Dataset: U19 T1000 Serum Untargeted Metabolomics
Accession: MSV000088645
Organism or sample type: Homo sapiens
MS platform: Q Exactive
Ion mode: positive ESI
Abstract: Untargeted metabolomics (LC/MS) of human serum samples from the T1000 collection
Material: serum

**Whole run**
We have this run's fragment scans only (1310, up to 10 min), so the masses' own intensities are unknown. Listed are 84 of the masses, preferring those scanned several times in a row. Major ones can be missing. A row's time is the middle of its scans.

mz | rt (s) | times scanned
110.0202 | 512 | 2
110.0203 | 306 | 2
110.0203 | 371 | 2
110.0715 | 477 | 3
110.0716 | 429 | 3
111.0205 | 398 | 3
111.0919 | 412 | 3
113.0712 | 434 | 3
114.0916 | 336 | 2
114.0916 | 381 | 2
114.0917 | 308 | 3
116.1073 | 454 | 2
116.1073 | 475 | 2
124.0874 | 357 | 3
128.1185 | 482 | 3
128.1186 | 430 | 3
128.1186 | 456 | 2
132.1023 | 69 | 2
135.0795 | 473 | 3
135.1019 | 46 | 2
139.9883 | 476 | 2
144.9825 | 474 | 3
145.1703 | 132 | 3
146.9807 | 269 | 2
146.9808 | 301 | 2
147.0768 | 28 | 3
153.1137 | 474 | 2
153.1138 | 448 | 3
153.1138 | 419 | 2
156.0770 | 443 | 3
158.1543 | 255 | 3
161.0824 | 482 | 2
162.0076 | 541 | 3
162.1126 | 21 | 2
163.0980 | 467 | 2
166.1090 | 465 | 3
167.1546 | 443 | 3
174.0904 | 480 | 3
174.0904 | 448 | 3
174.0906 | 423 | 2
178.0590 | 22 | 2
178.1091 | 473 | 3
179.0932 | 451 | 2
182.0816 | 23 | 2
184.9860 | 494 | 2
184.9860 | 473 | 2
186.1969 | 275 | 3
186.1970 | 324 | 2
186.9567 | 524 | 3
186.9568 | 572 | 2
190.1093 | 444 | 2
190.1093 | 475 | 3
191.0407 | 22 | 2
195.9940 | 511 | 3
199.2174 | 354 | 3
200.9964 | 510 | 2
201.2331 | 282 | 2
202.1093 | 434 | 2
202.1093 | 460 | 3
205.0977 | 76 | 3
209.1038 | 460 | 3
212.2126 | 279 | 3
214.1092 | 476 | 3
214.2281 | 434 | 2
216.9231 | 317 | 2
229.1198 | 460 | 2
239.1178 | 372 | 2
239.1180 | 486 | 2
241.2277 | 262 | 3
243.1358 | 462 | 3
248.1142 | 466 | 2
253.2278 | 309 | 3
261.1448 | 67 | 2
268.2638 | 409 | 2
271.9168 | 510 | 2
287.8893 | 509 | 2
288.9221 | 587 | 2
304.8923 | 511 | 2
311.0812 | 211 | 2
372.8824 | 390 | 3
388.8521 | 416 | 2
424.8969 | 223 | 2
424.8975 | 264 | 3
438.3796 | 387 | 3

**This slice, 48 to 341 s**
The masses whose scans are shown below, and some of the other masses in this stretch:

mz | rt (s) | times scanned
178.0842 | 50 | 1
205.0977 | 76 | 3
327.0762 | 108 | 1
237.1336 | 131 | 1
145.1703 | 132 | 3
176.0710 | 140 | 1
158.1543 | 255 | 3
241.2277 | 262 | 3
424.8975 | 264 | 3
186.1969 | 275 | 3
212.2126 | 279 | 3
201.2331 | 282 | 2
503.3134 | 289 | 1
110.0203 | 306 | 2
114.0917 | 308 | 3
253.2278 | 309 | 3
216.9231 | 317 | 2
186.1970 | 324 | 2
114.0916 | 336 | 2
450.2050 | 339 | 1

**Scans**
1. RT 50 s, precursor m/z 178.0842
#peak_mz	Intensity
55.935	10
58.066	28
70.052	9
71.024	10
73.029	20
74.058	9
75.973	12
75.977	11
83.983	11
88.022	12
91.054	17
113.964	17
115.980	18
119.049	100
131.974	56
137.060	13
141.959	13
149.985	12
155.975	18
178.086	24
The ion is C8H13NNaO2+. This ion alone may not settle the call.

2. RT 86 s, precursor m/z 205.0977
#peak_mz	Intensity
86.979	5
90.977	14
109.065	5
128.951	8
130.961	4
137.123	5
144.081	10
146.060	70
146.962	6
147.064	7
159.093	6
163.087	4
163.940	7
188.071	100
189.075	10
Likely Tryptophan, NC(Cc1c[nH]c2ccccc12)C(=O)O (C11H12N2O2, [M+H]+).
Fragment ions: 109.065 = C7H9O+ | 144.081 = C10H10N+ | 146.060 = C9H8NO+ | 159.093 = C10H11N2+ tryptophan immonium | 163.087 = C9H11N2O+ | 188.071 = C11H10NO2+
Possible structures for C11H12N2O2 [M+H]+ (probability): Tryptophan, NC(Cc1c[nH]c2ccccc12)C(=O)O: 0.82 | something else: 0.18

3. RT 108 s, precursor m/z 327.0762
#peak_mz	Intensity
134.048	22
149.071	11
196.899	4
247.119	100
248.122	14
Ion formula probably C12H15N4O5S+.
Fragment ions: 134.048 = C7H6N2O+• | 149.071 = C8H9N2O+ | 247.119 = C12H15N4O2+

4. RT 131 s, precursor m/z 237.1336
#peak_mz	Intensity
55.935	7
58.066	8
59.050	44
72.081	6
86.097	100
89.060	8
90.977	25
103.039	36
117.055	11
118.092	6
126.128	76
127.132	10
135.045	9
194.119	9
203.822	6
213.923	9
Fragments with one fitting formula: 126.128 C8H16N+, 117.055 C5H9O3+, 103.039 C4H7O3+, 89.060 C4H9O2+, 86.097 C5H12N+, 72.081 C4H10N+, 59.050 C3H7O+, 58.066 C3H8N+. No formula scored well. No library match.

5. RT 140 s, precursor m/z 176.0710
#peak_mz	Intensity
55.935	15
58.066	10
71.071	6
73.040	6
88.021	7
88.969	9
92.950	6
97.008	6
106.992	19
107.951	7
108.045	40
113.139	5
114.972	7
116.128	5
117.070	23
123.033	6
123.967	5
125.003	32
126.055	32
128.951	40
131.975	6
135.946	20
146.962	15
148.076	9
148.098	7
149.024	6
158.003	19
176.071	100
Ion formula probably C10H10NO2+.

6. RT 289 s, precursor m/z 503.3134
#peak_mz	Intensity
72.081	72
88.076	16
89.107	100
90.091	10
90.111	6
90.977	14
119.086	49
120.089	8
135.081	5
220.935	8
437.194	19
Fragments with one fitting formula: 135.081 C9H11O+, 119.086 C9H11+, 90.091 C4H12NO+, 89.107 C4H13N2+, 88.076 C4H10NO+, 72.081 C4H10N+. No formula scored well. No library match.

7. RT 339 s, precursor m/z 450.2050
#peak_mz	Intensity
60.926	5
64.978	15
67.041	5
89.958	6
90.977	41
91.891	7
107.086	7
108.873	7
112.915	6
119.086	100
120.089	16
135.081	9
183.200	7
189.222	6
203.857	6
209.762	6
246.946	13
Fragments with one fitting formula: 135.081 C9H11O+, 119.086 C9H11+, 107.086 C8H11+. No formula scored well. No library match.

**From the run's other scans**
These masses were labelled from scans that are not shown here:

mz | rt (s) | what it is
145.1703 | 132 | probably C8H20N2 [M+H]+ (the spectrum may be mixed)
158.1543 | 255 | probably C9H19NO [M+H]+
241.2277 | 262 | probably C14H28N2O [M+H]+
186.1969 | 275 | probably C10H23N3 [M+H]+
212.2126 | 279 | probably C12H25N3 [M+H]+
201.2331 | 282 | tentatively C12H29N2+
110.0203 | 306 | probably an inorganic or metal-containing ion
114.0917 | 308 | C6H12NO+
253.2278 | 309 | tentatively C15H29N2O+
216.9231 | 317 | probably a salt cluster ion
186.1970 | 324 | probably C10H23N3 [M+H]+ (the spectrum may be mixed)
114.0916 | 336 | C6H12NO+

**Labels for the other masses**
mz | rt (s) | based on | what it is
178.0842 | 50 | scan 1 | probably C8H13NNaO2+
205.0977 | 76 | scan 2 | likely Tryptophan, C11H12N2O2 [M+H]+
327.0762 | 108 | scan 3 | tentatively C12H15N4O5S+
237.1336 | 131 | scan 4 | not assigned
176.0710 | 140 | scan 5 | tentatively C10H10NO2+
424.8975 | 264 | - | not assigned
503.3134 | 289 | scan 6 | not assigned
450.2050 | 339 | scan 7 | not assigned